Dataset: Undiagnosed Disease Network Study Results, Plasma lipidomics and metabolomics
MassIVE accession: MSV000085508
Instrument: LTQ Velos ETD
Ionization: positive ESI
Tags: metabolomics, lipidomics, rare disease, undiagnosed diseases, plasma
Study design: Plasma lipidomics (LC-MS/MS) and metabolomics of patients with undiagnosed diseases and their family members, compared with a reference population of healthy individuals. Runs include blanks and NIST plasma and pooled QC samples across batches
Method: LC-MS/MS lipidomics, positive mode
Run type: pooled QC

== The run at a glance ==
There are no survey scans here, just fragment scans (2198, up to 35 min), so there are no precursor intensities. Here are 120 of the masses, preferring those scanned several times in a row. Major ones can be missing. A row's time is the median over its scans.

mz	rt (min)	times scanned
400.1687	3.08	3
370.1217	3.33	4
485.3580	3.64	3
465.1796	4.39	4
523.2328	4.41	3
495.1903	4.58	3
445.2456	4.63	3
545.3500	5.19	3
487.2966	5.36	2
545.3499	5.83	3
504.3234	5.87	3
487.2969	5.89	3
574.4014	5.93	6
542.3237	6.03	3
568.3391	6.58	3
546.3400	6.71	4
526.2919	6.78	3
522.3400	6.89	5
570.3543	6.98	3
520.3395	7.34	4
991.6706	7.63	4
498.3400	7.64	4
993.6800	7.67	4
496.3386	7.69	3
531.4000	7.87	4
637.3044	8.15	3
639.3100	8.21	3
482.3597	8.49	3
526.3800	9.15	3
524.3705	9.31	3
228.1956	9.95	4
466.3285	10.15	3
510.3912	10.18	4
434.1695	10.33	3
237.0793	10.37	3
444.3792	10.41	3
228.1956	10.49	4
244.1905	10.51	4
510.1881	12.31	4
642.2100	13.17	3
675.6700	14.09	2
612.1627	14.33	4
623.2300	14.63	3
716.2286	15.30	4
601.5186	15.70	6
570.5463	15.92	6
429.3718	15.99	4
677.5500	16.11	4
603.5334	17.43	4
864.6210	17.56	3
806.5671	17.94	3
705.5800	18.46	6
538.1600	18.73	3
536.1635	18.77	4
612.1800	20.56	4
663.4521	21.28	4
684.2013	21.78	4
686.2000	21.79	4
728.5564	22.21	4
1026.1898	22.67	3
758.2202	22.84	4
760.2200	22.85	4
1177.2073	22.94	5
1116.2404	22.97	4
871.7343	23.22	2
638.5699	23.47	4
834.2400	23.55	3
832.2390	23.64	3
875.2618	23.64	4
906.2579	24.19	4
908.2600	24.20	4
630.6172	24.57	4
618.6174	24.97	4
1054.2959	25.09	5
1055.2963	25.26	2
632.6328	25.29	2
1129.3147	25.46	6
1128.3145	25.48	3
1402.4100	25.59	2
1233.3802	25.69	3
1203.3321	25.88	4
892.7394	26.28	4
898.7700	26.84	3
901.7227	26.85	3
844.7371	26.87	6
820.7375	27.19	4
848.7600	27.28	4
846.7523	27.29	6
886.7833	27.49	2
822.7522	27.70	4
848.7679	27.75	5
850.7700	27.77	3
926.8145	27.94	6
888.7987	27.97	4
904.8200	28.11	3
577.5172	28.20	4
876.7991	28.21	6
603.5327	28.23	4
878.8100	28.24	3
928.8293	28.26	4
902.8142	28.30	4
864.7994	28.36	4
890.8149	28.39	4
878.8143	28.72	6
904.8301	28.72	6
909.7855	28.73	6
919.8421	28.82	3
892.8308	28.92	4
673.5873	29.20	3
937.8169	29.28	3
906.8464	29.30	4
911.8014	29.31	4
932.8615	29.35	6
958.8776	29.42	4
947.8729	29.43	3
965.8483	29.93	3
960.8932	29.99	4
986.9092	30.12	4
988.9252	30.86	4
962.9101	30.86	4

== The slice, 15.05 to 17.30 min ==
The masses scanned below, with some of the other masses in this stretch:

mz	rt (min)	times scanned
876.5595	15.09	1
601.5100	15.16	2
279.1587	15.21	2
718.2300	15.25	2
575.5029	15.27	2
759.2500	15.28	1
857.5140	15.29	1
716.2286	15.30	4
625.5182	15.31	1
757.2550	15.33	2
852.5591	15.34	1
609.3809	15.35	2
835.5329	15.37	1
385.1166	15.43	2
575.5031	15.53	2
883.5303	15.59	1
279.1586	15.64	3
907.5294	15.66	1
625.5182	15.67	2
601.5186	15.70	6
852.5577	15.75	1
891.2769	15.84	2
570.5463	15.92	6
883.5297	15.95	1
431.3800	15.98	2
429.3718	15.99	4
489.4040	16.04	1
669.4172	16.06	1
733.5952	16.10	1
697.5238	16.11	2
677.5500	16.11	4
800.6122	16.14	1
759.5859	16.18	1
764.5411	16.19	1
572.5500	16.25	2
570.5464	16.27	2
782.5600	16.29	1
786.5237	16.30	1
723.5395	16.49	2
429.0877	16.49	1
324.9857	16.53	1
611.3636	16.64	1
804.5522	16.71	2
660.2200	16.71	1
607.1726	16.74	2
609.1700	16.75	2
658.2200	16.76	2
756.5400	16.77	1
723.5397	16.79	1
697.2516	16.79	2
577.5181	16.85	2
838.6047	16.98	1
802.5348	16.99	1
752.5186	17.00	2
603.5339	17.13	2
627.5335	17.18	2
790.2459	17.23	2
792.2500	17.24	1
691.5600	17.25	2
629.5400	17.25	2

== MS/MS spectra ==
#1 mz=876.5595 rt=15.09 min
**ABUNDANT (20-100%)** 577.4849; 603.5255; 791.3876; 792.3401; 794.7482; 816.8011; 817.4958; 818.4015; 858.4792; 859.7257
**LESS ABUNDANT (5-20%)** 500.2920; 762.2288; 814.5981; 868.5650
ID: Best ion formula, uncertain: C45H83NO13P+. A better scan would help confirm this. Much of the strong signal is not assigned to this ion.

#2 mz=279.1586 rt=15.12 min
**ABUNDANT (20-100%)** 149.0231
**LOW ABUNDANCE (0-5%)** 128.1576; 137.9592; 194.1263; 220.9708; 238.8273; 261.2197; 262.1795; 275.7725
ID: Ion C16H23O4+, likely [M+H]+ of C16H22O4; structure open. Likely class: Benzene and substituted derivatives.

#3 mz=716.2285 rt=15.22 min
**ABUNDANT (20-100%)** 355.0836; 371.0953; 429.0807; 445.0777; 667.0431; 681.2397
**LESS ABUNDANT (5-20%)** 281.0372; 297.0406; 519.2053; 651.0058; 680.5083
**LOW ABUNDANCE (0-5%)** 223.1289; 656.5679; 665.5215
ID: Reads as siloxane background ion. A better scan would help confirm this.

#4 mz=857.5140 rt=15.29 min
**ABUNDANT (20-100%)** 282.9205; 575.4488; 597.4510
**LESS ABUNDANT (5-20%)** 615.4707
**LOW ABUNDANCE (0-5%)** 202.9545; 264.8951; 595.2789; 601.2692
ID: Best ion formula, uncertain: C43H79NaO13P+. A better scan would help confirm this.

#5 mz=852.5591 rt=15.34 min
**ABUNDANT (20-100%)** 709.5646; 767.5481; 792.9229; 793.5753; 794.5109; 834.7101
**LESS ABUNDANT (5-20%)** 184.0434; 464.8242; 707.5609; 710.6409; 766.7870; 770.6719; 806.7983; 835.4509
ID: Best ion formula, uncertain: C43H83NO13P+. This ion alone may not settle the call. Much of the strong signal is not assigned to this ion.

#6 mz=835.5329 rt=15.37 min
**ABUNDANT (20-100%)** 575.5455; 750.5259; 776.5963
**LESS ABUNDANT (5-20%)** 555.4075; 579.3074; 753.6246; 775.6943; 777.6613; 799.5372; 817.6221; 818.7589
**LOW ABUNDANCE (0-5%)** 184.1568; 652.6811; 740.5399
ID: Best ion formula, uncertain: C43H80O13P+. This ion alone may not settle the call.

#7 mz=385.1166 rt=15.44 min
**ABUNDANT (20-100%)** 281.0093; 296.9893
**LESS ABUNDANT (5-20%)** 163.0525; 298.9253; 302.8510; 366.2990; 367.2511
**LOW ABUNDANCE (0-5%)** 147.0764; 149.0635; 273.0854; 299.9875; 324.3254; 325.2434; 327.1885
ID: Reads as siloxane background ion. A better scan would help confirm this.

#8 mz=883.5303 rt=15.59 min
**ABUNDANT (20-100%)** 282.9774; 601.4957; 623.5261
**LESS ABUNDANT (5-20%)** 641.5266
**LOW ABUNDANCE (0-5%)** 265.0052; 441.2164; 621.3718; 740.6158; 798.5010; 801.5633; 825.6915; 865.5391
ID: Likely the lipid PI 38:6 (C47H79O13P, [M+H]+). A better scan would help confirm this.

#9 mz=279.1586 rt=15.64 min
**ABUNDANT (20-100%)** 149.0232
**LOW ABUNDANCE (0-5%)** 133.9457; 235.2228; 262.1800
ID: Ion C16H23O4+, likely [M+H]+ of C16H22O4; structure open. Likely class: Benzene and substituted derivatives.
Ranked candidates for C16H22O4 [M+H]+: Dibutyl phthalate, CCCCOC(=O)c1ccccc1C(=O)OCCCC 29% | Diisobutyl phthalate, CC(C)COC(=O)c1ccccc1C(=O)OCC(C)C 7% | Octyl hydrogen phthalate, CCCCCCCCOC(=O)c1ccccc1C(=O)O 6% | something else 58%

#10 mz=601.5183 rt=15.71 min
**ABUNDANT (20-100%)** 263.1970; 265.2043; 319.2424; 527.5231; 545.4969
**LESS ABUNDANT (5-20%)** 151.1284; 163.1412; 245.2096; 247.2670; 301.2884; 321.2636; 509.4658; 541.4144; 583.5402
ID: Best ion formula, uncertain: C39H69O4+. A better scan would help confirm this.

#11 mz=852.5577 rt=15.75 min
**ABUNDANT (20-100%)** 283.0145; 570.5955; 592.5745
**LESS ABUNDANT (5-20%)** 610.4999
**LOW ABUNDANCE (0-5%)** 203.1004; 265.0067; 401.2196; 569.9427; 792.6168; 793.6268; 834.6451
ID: Best ion formula, uncertain: C48H79NNaO10+. This ion alone may not settle the call.

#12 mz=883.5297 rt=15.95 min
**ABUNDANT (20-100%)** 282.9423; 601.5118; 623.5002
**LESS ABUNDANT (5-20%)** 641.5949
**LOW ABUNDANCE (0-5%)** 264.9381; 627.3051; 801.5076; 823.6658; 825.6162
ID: Likely the lipid PI 38:6 (C47H79O13P, [M+H]+).

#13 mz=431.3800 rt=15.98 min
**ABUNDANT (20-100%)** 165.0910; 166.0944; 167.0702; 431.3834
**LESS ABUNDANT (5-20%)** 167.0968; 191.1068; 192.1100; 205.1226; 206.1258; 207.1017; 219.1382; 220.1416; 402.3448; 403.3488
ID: No annotation.

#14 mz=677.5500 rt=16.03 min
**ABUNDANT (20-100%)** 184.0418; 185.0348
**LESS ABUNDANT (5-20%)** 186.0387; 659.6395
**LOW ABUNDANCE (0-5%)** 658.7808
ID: Reads as inorganic or metal-containing ion. A better scan would help confirm this.

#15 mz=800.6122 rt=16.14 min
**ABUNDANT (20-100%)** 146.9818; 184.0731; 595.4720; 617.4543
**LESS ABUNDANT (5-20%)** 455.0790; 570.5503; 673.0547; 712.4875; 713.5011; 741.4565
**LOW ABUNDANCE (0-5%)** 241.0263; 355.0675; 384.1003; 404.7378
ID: Ion C45H87NO8P+, likely [M+H]+ of C45H86NO8P; structure open. A better scan would help confirm this.

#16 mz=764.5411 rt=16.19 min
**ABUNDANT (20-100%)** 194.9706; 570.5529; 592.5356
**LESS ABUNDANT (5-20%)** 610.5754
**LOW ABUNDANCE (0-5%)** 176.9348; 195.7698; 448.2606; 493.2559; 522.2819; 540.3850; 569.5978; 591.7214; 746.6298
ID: Best ion formula, uncertain: C40H79NO10P+. A better scan would help confirm this.

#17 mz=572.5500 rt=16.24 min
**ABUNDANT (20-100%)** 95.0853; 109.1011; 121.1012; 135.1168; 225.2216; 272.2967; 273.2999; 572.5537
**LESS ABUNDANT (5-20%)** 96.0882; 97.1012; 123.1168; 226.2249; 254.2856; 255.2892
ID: By mass alone: 135.1168 C10H15+, 123.1168 C9H15+, 121.1012 C9H13+, 109.1011 C8H13+, 95.0853 C7H11+.

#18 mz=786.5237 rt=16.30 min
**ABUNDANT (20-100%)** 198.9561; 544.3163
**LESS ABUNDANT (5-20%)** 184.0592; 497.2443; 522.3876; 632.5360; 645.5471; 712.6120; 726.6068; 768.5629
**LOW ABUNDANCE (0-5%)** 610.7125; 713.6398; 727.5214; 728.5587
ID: Best ion formula, uncertain: C40H78NNaO10P+. This ion alone may not settle the call.

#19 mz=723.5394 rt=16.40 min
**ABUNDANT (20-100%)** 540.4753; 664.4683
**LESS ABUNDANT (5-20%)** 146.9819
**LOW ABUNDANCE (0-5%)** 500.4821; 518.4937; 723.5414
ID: Losses from the precursor: C3H9N to 664.4683. Tentatively the lipid SM 34:2;O2 (C39H77N2O6P, [M+Na]+).

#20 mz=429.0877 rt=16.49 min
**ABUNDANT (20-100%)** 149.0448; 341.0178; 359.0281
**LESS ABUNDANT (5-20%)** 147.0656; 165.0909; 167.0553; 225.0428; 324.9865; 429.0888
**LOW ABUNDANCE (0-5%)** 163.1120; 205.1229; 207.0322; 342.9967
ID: Reads as siloxane background ion.

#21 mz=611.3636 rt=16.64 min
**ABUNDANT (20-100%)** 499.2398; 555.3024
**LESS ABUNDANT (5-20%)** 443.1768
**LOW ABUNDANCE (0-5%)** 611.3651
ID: Losses from the precursor: C4H8 to 555.3024. Best ion formula, uncertain: C40H52O3P+. Likely class: Benzene and substituted derivatives.
Ranked candidates for C40H51O3P [M+H]+: CC(C)(C)c1ccc(OP(Oc2ccc(-c3ccccc3)cc2)Oc2ccc(C(C)(C)C)cc2C(C)(C)C)c(C(C)(C)C)c1 (in silico) 10% | something else 90%

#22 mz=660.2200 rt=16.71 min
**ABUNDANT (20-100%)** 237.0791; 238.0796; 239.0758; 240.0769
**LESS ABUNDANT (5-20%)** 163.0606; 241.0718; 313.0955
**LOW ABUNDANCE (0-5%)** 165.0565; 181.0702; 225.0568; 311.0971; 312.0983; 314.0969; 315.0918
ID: Candidate ion formulas, none certain: C31H38N3O11S+ 0.09.

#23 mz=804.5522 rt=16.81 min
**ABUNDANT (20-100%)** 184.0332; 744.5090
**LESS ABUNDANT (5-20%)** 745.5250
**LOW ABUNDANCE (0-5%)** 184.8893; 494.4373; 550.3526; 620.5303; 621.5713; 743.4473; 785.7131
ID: Best ion formula, uncertain: C46H79NO8P+. A better scan would help confirm this.

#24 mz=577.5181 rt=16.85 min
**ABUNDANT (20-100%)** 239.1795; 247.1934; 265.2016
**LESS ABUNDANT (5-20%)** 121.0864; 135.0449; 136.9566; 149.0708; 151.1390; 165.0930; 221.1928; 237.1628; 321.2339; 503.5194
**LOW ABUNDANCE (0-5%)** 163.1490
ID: Losses from the precursor: C2H2O3 to 503.5194. The ion is C37H69O4+. A better scan would help confirm this.

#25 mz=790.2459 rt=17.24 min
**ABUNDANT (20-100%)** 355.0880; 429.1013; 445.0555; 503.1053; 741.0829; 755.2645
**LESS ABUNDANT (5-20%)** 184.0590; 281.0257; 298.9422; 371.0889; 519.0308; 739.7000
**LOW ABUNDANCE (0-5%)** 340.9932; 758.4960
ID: Reads as siloxane background ion. A better scan would help confirm this.

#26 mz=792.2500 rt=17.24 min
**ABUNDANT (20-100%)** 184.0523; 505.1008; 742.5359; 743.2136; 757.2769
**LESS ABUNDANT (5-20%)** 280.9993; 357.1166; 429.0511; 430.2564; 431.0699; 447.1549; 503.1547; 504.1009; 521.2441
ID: Reads as siloxane background ion. A better scan would help confirm this.

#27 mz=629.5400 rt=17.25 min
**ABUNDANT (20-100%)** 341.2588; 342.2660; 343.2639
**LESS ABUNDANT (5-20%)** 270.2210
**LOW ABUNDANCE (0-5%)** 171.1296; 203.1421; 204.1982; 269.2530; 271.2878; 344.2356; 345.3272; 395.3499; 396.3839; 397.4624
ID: Best ion formula, uncertain: C41H71O4+. What was isolated is the M+2 isotope of that ion.

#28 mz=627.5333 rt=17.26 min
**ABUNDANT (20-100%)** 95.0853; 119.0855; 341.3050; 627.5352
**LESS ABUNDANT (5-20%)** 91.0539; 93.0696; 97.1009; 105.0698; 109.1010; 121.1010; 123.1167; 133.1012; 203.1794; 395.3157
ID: Best ion formula, uncertain: C41H71O4+.

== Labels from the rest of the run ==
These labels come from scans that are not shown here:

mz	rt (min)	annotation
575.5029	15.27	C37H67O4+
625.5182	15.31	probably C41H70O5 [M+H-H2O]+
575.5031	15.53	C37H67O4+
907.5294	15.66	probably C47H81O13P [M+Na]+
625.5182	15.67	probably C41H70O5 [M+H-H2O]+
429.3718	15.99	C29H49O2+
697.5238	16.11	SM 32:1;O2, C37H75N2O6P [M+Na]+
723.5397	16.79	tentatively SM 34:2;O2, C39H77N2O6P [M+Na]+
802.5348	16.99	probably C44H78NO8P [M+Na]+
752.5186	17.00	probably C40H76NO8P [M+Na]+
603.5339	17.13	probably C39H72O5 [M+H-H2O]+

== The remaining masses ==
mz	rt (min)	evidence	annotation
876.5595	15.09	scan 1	tentatively C45H83NO13P+ (the spectrum may be mixed)
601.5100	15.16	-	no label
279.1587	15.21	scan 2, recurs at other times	probably C16H22O4 [M+H]+ (perhaps background, or a peak's tail)
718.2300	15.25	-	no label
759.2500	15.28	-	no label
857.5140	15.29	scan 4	tentatively C43H79NaO13P+
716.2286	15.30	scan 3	probably a siloxane background ion
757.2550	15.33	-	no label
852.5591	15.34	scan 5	tentatively C43H83NO13P+ (the spectrum may be mixed)
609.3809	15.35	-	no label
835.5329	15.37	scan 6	tentatively C43H80O13P+
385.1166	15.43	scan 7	probably a siloxane background ion
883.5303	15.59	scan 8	likely PI 38:6, C47H79O13P [M+H]+
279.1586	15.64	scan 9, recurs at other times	probably C16H22O4 [M+H]+ (perhaps background, or a peak's tail)
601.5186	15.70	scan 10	tentatively C39H69O4+
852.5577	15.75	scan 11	tentatively C48H79NNaO10+
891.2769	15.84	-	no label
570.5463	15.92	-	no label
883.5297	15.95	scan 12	likely PI 38:6, C47H79O13P [M+H]+
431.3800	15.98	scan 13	no label
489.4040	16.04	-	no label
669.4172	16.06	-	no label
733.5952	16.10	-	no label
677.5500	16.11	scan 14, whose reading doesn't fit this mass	no label
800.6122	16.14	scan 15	probably C45H86NO8P [M+H]+
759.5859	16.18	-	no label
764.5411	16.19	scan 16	tentatively C40H79NO10P+
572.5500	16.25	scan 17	no label
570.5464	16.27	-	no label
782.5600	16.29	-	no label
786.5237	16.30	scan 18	tentatively C40H78NNaO10P+
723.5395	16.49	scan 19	tentatively SM 34:2;O2, C39H77N2O6P [M+Na]+
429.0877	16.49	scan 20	probably a siloxane background ion
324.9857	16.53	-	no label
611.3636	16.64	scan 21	tentatively C40H52O3P+
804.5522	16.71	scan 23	tentatively C46H79NO8P+
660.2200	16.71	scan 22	no label
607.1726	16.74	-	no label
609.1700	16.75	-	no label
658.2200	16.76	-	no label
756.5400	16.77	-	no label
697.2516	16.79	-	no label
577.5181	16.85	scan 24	probably C37H69O4+
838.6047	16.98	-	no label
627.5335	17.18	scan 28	tentatively C41H71O4+
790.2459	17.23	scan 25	probably a siloxane background ion
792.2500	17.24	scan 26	probably a siloxane background ion
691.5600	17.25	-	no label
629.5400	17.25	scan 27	perhaps an isotope peak of C41H71O4+